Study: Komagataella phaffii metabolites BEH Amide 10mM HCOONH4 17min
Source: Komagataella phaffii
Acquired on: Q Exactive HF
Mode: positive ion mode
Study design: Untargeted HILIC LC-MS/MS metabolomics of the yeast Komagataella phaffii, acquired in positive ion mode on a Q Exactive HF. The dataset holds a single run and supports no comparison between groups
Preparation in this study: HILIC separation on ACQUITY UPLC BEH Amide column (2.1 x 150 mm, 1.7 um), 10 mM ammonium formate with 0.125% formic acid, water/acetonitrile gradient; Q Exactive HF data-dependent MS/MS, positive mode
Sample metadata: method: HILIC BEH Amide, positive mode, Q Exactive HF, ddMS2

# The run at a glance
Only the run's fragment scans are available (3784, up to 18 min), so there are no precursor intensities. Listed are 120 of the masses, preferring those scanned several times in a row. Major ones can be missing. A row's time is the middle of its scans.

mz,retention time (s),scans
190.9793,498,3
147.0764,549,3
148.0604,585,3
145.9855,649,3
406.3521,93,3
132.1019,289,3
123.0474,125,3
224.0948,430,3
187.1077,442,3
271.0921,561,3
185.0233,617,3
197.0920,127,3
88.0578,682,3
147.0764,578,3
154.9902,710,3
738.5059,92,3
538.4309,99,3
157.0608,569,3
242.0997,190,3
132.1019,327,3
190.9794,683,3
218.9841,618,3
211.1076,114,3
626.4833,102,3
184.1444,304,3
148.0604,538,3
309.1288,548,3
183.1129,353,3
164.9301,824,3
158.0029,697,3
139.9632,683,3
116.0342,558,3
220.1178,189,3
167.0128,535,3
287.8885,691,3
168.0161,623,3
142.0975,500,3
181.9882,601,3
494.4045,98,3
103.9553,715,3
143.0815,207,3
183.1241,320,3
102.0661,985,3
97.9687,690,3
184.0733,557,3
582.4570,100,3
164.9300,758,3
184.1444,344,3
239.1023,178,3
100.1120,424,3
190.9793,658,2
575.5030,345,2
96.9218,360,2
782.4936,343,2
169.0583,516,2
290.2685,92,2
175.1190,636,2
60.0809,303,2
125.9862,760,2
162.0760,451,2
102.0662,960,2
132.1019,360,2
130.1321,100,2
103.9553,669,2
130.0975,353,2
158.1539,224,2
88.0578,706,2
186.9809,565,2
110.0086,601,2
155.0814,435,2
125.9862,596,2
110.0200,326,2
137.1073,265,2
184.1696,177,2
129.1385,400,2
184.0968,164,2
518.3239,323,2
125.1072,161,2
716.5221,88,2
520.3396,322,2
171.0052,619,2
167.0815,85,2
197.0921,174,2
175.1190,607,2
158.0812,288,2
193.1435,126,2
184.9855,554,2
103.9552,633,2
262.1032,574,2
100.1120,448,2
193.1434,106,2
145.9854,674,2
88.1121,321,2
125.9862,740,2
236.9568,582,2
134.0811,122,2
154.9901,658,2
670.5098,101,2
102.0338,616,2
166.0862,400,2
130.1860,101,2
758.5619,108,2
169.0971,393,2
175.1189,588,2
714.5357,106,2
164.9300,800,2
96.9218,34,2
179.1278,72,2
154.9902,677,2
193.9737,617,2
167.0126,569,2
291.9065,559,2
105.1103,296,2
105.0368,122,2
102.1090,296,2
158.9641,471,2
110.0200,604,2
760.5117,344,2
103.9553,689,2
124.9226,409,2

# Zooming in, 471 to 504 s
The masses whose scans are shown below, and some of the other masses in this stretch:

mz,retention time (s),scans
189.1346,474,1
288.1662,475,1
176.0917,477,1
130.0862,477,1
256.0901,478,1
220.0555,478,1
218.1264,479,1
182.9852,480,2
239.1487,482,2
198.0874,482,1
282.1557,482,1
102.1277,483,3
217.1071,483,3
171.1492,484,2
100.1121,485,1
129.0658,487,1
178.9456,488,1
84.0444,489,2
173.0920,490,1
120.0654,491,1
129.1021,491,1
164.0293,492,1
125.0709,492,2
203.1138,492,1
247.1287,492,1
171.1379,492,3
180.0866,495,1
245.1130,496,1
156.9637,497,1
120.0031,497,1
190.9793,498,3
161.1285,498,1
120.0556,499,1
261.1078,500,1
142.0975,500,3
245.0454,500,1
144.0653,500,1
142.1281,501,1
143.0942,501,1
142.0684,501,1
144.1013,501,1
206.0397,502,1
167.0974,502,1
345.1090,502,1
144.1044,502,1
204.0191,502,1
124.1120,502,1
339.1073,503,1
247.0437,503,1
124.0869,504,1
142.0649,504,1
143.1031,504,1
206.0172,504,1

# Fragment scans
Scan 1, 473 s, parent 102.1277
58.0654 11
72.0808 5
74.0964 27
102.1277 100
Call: Ion C6H16N+, likely [M+H]+ of C6H15N; structure open. Estimated probability 0.92. Likely class: Organonitrogen compounds.
Fragment ions: 102.1277 C6H16N+ precursor; 74.0964 C4H12N+ (C2H4 lost); 72.0808 C4H10N+ (C2H6 lost); 58.0654 C3H8N+ (C3H8 lost)
Candidates for C6H15N [M+H]+, with the chance of each: Triethylamine, CCN(CC)CC (0.45); not listed (0.55)

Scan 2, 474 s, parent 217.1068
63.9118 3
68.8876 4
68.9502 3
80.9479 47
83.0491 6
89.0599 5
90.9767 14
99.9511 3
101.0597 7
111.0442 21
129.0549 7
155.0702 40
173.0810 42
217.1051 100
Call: Low-mass fragments fit 173.0810 C8H13O4+, 155.0702 C8H11O3+, 129.0549 C6H9O3+, 111.0442 C6H7O2+, 101.0597 C5H9O2+, 89.0599 C4H9O2+, 83.0491 C5H7O+.

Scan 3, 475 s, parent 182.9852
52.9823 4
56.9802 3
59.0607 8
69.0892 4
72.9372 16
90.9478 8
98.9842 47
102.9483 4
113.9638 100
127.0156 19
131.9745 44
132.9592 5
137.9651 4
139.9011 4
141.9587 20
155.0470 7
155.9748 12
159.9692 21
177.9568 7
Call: Likely inorganic or metal-containing ion. Estimated probability 0.80.

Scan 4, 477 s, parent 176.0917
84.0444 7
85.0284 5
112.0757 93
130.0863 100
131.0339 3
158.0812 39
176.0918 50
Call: Level 2: C7H13NO4 | [M+H]+ | C(CC(NCC)C(=O)O)C(=O)O.
Fragment ions: 176.0918 C7H14NO4+ precursor; 158.0812 C7H12NO3+ (H2O lost); 131.0339 C5H7O4+ (C2H7N lost); 130.0863 C6H12NO2+ (CH2O2 lost); 112.0757 C6H10NO+ (CH2O2 + H2O lost); 85.0284 C4H5O2+ (C3H9NO2 lost); 84.0444 C4H6NO+ (C3H8O3 lost)

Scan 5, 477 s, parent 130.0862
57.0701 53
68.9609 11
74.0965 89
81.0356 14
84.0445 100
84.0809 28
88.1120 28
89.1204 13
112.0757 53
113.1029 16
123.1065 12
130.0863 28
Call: Composition C6H12NO2+; not identified further. Estimated probability 1.00.
Fragment ions: 130.0863 C6H12NO2+ precursor; 112.0757 C6H10NO+ (H2O lost); 84.0809 C5H10N+ (CH2O2 lost); 84.0445 C4H6NO+ (C2H6O lost); 74.0965 C4H12N+ (C2O2 lost); 57.0701 C4H9+ (C2H3NO2 lost)

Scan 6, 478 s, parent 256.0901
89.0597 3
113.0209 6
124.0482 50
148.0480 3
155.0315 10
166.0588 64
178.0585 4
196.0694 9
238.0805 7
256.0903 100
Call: Ion formula probably C8H15N3NaO5+. Estimated probability 0.84.
Fragment ions: 256.0903 C8H15N3NaO5+ precursor; 238.0805 C8H13N3NaO4+ (H2O lost); 196.0694 C6H11N3NaO3+ (C2H4O2 lost); 178.0585 C6H9N3NaO2+ (C2H6O3 lost); 166.0588 C5H9N3NaO2+ (C3H6O3 lost); 155.0315 C5H8NaO4+ (C3H7N3O lost); 148.0480 C5H7N3NaO+ (C3H8O4 lost); 124.0482 C3H7N3NaO+ (C5H8O4 lost); 113.0209 C3H6NaO3+ (C5H9N3O2 lost); 89.0597 C4H9O2+ (C4H6N3NaO3 lost)

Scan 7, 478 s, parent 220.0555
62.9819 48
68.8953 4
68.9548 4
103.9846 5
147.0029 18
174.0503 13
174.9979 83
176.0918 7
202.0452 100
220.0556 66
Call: Comes out with scan 4, and together they fit one molecule, C7H13NO4, as [M+H]+ there and [M+2Na-H]+ here. Going by this scan only: Precursor loses H2O to 202.0452, C2H7N to 174.9979, CH2O2 to 174.0503.

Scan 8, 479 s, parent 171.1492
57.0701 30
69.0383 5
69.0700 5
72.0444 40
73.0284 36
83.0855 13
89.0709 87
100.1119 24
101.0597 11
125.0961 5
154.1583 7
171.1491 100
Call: Ion C9H19N2O+, likely [M+H]+ of C9H18N2O; structure open. Estimated probability 0.94.
Fragment ions: 171.1491 C9H19N2O+ precursor; 125.0961 C8H13O+ (CH6N2 lost); 100.1119 C6H14N+ (C3H5NO lost); 89.0709 C3H9N2O+ (C6H10 lost); 83.0855 C6H11+ (C3H8N2O lost); 72.0444 C3H6NO+ (C6H13N lost); 69.0700 C5H9+ (C4H10N2O lost); 57.0701 C4H9+ (C5H10N2O lost)
Candidates for C9H18N2O [M+H]+, with the chance of each: 3-Cyclohexyl-1,1-dimethylurea, CN(C)C(=O)NC1CCCCC1 (0.35); not listed (0.65)

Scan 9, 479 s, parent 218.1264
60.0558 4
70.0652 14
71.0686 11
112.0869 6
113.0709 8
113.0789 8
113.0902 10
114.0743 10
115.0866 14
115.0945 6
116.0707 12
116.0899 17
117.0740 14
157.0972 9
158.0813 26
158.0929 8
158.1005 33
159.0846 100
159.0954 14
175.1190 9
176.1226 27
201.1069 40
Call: Low-mass fragments fit 158.0813 C7H12NO3+, 157.0972 C7H13N2O2+, 115.0866 C5H11N2O+, 113.0709 C5H9N2O+, 112.0869 C5H10N3+, 70.0652 C4H8N+.

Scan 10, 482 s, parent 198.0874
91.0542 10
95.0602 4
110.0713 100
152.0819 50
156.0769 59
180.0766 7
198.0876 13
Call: [M+H]+, C8H11N3O3, CC(=O)NC(Cc1cnc[nH]1)C(=O)O, N-Acetylhistidine [level 2] Stereochemistry is not determined. Class: Organic acids and derivatives > Carboxylic acids and derivatives.
Fragment ions: 198.0876 C8H12N3O3+ precursor; 180.0766 C8H10N3O2+ (H2O lost); 156.0769 C6H10N3O2+ (C2H2O lost); 152.0819 C7H10N3O+ (CH2O2 lost); 110.0713 C5H8N3+ histidine immonium; 95.0602 C5H7N2+ (C3H5NO3 lost)

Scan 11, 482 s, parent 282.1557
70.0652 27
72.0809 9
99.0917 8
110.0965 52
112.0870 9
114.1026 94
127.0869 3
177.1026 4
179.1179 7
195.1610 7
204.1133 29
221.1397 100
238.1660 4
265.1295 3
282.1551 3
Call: Composition C12H20N5O3+; not identified further. Estimated probability 0.99.
Fragment ions: 282.1551 C12H20N5O3+ precursor; 238.1660 C11H20N5O+ (CO2 lost); 204.1133 C11H14N3O+ (CH6N2O2 lost); 195.1610 C10H19N4+ (C2HNO3 lost); 179.1179 C10H15N2O+ (C2H5N3O2 lost); 114.1026 C5H12N3+ (C7H8N2O3 lost); 112.0870 C5H10N3+ (C7H10N2O3 lost); 110.0965 C7H12N+ (C5H8N4O3 lost); 99.0917 C5H11N2+ (C7H9N3O3 lost); 72.0809 C4H10N+; 70.0652 C4H8N+
Candidates for C12H19N5O3 [M+H]+, with the chance of each: N=C(N)NCCCCNC(=O)C1=NC(C(=O)O)CC=C1 (in silico) (0.13); not listed (0.87)

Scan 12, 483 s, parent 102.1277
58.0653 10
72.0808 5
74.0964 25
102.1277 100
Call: Ion C6H16N+, likely [M+H]+ of C6H15N; structure open. Estimated probability 0.92. Likely class: Organonitrogen compounds.
Fragment ions: 102.1277 C6H16N+ precursor; 74.0964 C4H12N+ (C2H4 lost); 72.0808 C4H10N+ (C2H6 lost); 58.0653 C3H8N+ (C3H8 lost)
Candidates for C6H15N [M+H]+, with the chance of each: Triethylamine, CCN(CC)CC (0.45); not listed (0.55)

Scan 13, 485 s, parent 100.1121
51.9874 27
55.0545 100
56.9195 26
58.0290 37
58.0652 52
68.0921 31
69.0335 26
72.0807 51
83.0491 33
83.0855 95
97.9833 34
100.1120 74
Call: Composition C6H14N+; not identified further. This ion alone may not settle the call. Estimated probability 0.98.
Fragment ions: 100.1120 C6H14N+ precursor; 83.0855 C6H11+ (NH3 lost); 72.0807 C4H10N+ (C2H4 lost); 58.0652 C3H8N+ (C3H6 lost); 55.0545 C4H7+ (C2H7N lost)

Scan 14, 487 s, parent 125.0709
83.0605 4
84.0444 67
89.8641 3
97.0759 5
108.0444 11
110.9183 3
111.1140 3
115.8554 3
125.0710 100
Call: Composition C6H9N2O+; not identified further. Estimated probability 1.00.
Fragment ions: 125.0710 C6H9N2O+ precursor; 108.0444 C6H6NO+ (NH3 lost); 97.0759 C5H9N2+ (CO lost); 84.0444 C4H6NO+ (C2H3N lost); 83.0605 C4H7N2+ (C2H2O lost)

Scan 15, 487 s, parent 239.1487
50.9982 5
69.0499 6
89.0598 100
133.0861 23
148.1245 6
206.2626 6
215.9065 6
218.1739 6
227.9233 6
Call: [M+H]+ of C10H22O6, probably pentaethylene glycol, OCCOCCOCCOCCOCCO. Estimated probability 0.77.
Fragment ions: 133.0861 C6H13O3+ (*CCOCCOCCO); 89.0598 C4H9O2+ (*CCOCCO)
Candidates for C10H22O6 [M+H]+, with the chance of each: pentaethylene glycol, OCCOCCOCCOCCOCCO (0.77); not listed (0.23)

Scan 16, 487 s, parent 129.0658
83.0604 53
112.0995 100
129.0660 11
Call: Ion C5H9N2O2+, likely [M+H]+ of C5H8N2O2; structure open.

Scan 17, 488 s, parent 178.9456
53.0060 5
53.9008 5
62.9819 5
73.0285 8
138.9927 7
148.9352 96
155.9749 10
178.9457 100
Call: Likely inorganic or metal-containing ion. Estimated probability 0.65.

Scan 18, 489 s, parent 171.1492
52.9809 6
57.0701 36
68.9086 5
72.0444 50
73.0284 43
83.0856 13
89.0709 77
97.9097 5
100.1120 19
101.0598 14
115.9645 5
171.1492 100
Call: Ion C9H19N2O+, likely [M+H]+ of C9H18N2O; structure open. Estimated probability 0.94.
Fragment ions: 171.1492 C9H19N2O+ precursor; 100.1120 C6H14N+ (C3H5NO lost); 89.0709 C3H9N2O+ (C6H10 lost); 83.0856 C6H11+ (C3H8N2O lost); 72.0444 C3H6NO+ (C6H13N lost); 57.0701 C4H9+ (C5H10N2O lost)
Candidates for C9H18N2O [M+H]+, with the chance of each: 3-Cyclohexyl-1,1-dimethylurea, CN(C)C(=O)NC1CCCCC1 (0.35); not listed (0.65)

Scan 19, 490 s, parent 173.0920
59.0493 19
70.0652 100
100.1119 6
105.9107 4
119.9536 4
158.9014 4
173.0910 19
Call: Ion C7H13N2O3+, likely [M+H]+ of C7H12N2O3; structure open. Estimated probability 0.98. Likely class: Carboxylic acids and derivatives.
Fragment ions: 173.0910 C7H13N2O3+ precursor; 70.0652 C4H8N+ (C3H5NO3 lost); 59.0493 C3H7O+ (C4H6N2O2 lost)
Candidates for C7H12N2O3 [M+H]+, with the chance of each: Glycyl-L-proline, NCC(=O)N1CCCC1C(=O)O (0.35); H-pro-gly-oh, O=C(O)CNC(=O)C1CCCN1 (0.03); not listed (0.62)

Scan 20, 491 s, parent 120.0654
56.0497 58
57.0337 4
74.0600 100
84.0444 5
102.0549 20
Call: Ion C4H10NO3+, likely [M+H]+ of C4H9NO3; structure open. Estimated probability 1.00. Likely class: Carboxylic acids and derivatives.
Fragment ions: 102.0549 C4H8NO2+ (H2O lost); 84.0444 C4H6NO+ (2 H2O lost); 74.0600 C3H8NO+ (CH2O2 lost); 56.0497 C3H6N+ (CH2O2 + H2O lost)
Candidates for C4H9NO3 [M+H]+, with the chance of each: threonine, CC(O)C(N)C(=O)O (0.16); not listed (0.84)

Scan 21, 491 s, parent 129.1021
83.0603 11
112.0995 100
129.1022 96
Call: Composition C6H13N2O+; not identified further. Estimated probability 1.00.
Fragment ions: 129.1022 C6H13N2O+ precursor; 83.0603 C4H7N2+ (C2H6O lost)
Candidates for C6H12N2O [M+H]+, with the chance of each: 1-oxido-4-aza-1-azoniabicyclo[2.2.2]octane, [O-][N+]12CCN(CC1)CC2 (0.22); N-(3,4,5,6-tetrahydro-2H-azepin-7-yl)hydroxylamine, ONC1=NCCCCC1 (0.11); not listed (0.67)

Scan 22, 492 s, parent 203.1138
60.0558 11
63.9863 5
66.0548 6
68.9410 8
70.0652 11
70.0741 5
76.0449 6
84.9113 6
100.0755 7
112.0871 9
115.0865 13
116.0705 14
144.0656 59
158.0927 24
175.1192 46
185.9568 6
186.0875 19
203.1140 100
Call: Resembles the [M+H]+ spectrum of C4:0 N-Acyl Arginine (CCCC(=O)NC(CCCN=C(N)N)C(=O)O, m/z 245.1608); the precursor differs by -C3H6. That gives C7H14N4O3 ([M+H]+). The scaffold is a hypothesis.
Fragment ions: 203.1140 C7H15N4O3+ precursor; 186.0875 C7H12N3O3+ (NH3 lost); 175.1192 C6H15N4O2+ (CO lost); 158.0927 C6H12N3O2+ (CH3NO lost); 144.0656 C6H10NO3+ (CH5N3 lost); 116.0705 C5H10NO2+ (C2H5N3O lost); 115.0865 C5H11N2O+ (C2H4N2O2 lost); 112.0871 C5H10N3+ (C2H5NO3 lost); 100.0755 C5H10NO+ (C2H5N3O2 lost); 70.0652 C4H8N+ (C3H7N3O3 lost)

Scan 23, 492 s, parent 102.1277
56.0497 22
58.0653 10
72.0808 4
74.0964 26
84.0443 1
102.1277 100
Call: Composition C6H16N+; not identified further. Estimated probability 1.00. Likely class: Organonitrogen compounds.
Fragment ions: 102.1277 C6H16N+ precursor; 74.0964 C4H12N+ (C2H4 lost); 72.0808 C4H10N+ (C2H6 lost); 58.0653 C3H8N+ (C3H8 lost)

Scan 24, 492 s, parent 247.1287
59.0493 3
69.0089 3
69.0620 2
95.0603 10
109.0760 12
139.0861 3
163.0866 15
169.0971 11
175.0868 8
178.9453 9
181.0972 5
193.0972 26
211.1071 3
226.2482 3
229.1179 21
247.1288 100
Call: Ion C10H19N2O5+, likely [M+H]+ of C10H18N2O5; structure open. Estimated probability 0.97.
Fragment ions: 247.1288 C10H19N2O5+ precursor; 229.1179 C10H17N2O4+ (H2O lost); 211.1071 C10H15N2O3+ (2 H2O lost); 193.0972 C10H13N2O2+ (3 H2O lost); 181.0972 C9H13N2O2+; 175.0868 C10H11N2O+; 169.0971 C8H13N2O2+ (C2H6O3 lost); 163.0866 C9H11N2O+; 139.0861 C7H11N2O+ (C3H8O4 lost); 109.0760 C6H9N2+ (C4H10O5 lost); 95.0603 C5H7N2+ (C5H12O5 lost); 69.0089 C2HN2O+ (C8H18O4 lost); 59.0493 C3H7O+ (C7H12N2O4 lost)

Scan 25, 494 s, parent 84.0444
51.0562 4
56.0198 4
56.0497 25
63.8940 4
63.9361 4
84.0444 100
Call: Ion C4H6NO+, likely [M+H]+ of C4H5NO; structure open. Estimated probability 0.90.
Fragment ions: 84.0444 C4H6NO+ precursor; 56.0497 C3H6N+ (CO lost)

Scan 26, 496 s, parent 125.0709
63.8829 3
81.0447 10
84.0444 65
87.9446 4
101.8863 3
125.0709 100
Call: Composition C6H9N2O+; not identified further. Estimated probability 0.98.
Fragment ions: 125.0709 C6H9N2O+ precursor; 84.0444 C4H6NO+ (C2H3N lost); 81.0447 C4H5N2+ (C2H4O lost)

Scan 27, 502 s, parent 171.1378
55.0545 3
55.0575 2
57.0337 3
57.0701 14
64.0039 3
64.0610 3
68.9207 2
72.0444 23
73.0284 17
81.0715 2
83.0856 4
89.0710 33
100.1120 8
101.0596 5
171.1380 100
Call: Ion C10H19O2+, likely [M+H]+ of C10H18O2; structure open.

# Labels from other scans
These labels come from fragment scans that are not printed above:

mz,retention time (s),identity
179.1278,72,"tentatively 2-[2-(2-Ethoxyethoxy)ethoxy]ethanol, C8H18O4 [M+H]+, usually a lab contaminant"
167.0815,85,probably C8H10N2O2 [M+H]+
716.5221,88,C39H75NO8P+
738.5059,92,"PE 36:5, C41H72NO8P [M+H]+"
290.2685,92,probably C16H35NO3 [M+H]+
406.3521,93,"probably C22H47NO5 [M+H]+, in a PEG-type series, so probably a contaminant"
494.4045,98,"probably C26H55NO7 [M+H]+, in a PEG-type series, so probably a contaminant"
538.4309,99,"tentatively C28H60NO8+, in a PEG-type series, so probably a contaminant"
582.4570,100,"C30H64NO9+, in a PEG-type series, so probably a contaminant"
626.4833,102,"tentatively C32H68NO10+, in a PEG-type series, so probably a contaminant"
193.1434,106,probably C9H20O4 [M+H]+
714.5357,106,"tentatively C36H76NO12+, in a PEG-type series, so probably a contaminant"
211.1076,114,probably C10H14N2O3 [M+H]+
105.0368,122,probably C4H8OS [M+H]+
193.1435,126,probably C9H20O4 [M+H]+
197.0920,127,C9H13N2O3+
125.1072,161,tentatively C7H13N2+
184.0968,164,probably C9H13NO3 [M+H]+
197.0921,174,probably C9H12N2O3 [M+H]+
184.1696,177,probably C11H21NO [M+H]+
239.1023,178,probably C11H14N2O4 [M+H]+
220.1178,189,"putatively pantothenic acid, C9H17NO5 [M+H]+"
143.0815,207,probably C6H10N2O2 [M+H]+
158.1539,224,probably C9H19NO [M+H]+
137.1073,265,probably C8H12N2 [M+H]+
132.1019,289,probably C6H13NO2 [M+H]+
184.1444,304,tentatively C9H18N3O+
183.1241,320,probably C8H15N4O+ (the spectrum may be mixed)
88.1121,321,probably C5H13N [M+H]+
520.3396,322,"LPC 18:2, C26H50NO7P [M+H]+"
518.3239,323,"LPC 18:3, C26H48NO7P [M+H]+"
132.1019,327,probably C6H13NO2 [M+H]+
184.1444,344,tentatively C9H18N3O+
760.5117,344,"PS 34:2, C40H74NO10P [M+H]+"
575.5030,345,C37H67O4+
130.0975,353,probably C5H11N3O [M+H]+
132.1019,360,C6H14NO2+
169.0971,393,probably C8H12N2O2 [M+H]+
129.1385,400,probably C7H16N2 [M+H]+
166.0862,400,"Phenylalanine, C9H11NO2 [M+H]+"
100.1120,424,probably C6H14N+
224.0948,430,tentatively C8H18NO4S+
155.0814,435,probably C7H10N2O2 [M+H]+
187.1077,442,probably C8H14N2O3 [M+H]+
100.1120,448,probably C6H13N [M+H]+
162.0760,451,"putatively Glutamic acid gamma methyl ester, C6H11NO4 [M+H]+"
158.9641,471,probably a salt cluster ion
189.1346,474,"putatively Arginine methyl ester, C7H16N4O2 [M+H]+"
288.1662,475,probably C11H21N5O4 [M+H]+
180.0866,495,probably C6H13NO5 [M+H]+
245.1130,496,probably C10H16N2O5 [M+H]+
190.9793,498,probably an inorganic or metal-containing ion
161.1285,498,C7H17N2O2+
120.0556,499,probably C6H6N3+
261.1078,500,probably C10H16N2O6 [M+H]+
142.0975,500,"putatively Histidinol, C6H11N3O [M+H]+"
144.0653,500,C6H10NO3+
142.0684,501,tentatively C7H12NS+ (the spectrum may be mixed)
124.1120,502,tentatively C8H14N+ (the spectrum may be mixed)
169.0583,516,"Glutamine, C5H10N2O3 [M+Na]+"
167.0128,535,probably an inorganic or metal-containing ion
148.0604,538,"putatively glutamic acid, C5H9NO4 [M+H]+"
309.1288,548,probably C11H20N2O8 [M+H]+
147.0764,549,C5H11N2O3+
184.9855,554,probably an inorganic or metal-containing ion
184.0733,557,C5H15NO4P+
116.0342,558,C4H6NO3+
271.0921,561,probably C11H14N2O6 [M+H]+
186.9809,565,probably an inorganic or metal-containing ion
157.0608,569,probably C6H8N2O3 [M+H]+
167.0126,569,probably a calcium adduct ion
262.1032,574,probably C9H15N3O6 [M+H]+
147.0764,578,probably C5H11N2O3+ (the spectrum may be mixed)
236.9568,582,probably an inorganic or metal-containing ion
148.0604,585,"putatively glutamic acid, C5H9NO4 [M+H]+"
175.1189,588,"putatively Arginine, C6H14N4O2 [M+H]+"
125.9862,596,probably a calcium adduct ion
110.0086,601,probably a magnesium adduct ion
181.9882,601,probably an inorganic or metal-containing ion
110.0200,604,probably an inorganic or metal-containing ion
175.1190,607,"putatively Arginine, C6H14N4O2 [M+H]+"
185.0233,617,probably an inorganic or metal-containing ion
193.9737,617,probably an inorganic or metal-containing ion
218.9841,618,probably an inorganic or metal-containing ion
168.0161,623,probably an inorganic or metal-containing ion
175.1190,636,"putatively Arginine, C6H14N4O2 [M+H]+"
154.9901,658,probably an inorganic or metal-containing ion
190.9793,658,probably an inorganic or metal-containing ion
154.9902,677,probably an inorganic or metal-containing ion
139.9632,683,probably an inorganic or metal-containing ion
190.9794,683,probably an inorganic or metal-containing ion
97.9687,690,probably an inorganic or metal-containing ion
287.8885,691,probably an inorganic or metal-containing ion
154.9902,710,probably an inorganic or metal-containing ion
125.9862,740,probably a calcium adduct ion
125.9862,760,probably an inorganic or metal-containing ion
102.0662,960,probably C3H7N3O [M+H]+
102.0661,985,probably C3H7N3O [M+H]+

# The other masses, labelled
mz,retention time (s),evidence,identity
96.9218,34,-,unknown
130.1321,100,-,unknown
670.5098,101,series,"likely an ethoxylated polymer, in a series with steps of C2H4O"
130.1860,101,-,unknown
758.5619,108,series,"likely an ethoxylated polymer, in a series with steps of C2H4O"
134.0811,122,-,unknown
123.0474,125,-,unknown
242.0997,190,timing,probably [M+Na]+ of the molecule that gives 220.1178 (putatively pantothenic acid)
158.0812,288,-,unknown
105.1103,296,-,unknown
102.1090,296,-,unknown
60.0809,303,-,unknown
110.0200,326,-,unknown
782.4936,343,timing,probably [M+Na]+ of the molecule that gives 760.5117 (PS 34:2)
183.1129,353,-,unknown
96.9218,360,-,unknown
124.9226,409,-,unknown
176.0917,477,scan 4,"putatively CCNC(CCC(=O)O)C(=O)O, C7H13NO4 [M+H]+"
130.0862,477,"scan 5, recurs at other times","C6H12NO2+ (perhaps background, or a peak's tail)"
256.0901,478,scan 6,tentatively C8H15N3NaO5+
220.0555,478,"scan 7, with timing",probably [M+2Na-H]+ of the molecule that gives 176.0917 (putatively CCNC(CCC(=O)O)C(=O)O)
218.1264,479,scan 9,unknown
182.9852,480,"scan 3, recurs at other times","probably an inorganic or metal-containing ion (perhaps background, or a peak's tail)"
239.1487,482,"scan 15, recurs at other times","likely pentaethylene glycol, C10H22O6 [M+H]+, usually a lab contaminant (perhaps background, or a peak's tail)"
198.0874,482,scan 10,"putatively N-Acetylhistidine, C8H11N3O3 [M+H]+"
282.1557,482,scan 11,C12H20N5O3+
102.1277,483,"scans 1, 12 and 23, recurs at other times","probably C6H15N [M+H]+ (perhaps background, or a peak's tail)"
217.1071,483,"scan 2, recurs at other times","unknown (perhaps background, or a peak's tail)"
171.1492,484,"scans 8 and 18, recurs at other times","probably C9H18N2O [M+H]+ (perhaps background, or a peak's tail)"
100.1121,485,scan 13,probably C6H14N+
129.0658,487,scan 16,probably C5H8N2O2 [M+H]+
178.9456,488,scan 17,probably an inorganic or metal-containing ion
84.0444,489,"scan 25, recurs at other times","probably C4H5NO [M+H]+ (perhaps background, or a peak's tail)"
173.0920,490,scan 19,probably C7H12N2O3 [M+H]+
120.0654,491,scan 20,probably C4H9NO3 [M+H]+
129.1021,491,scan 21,C6H13N2O+
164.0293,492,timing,probably [M+2Na-H]+ of the molecule that gives 120.0654 (C4H9NO3)
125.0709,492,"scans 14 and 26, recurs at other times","C6H9N2O+ (perhaps background, or a peak's tail)"
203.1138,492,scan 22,probably C7H14N4O3 [M+H]+
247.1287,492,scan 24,probably C10H18N2O5 [M+H]+
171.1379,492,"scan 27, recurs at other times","probably C10H18O2 [M+H]+ (perhaps background, or a peak's tail)"
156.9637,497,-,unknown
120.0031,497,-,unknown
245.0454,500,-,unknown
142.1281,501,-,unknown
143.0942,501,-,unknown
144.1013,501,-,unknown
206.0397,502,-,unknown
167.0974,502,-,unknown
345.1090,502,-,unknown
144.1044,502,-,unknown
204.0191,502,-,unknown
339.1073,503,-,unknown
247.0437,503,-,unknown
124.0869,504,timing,probably [M+H-H2O]+ of the molecule that gives 142.0975 (putatively Histidinol)
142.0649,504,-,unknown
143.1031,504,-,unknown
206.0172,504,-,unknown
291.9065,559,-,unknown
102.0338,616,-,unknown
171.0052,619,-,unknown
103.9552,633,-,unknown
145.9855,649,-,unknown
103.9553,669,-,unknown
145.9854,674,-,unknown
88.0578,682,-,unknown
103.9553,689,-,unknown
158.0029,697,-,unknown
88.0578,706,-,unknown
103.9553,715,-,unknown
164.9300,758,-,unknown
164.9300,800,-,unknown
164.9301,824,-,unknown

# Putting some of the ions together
- At 189 s, 2 masses probably come from one molecule, putatively pantothenic acid (C9H17NO5): 220.1178 [M+H]+ and 242.0997 [M+Na]+.
- At 344 s, 2 masses probably come from one molecule, PS 34:2 (C40H74NO10P): 760.5117 [M+H]+ and 782.4936 [M+Na]+.
- At 477 s, 2 masses probably come from one molecule, putatively CCNC(CCC(=O)O)C(=O)O (C7H13NO4): 176.0917 [M+H]+ and 220.0555 [M+2Na-H]+.
- At 491 s, 2 masses probably come from one molecule, C4H9NO3: 120.0654 [M+H]+ and 164.0293 [M+2Na-H]+.
- At 500 s, 2 masses probably come from one molecule, putatively Histidinol (C6H11N3O): 142.0975 [M+H]+ and 124.0869 [M+H-H2O]+.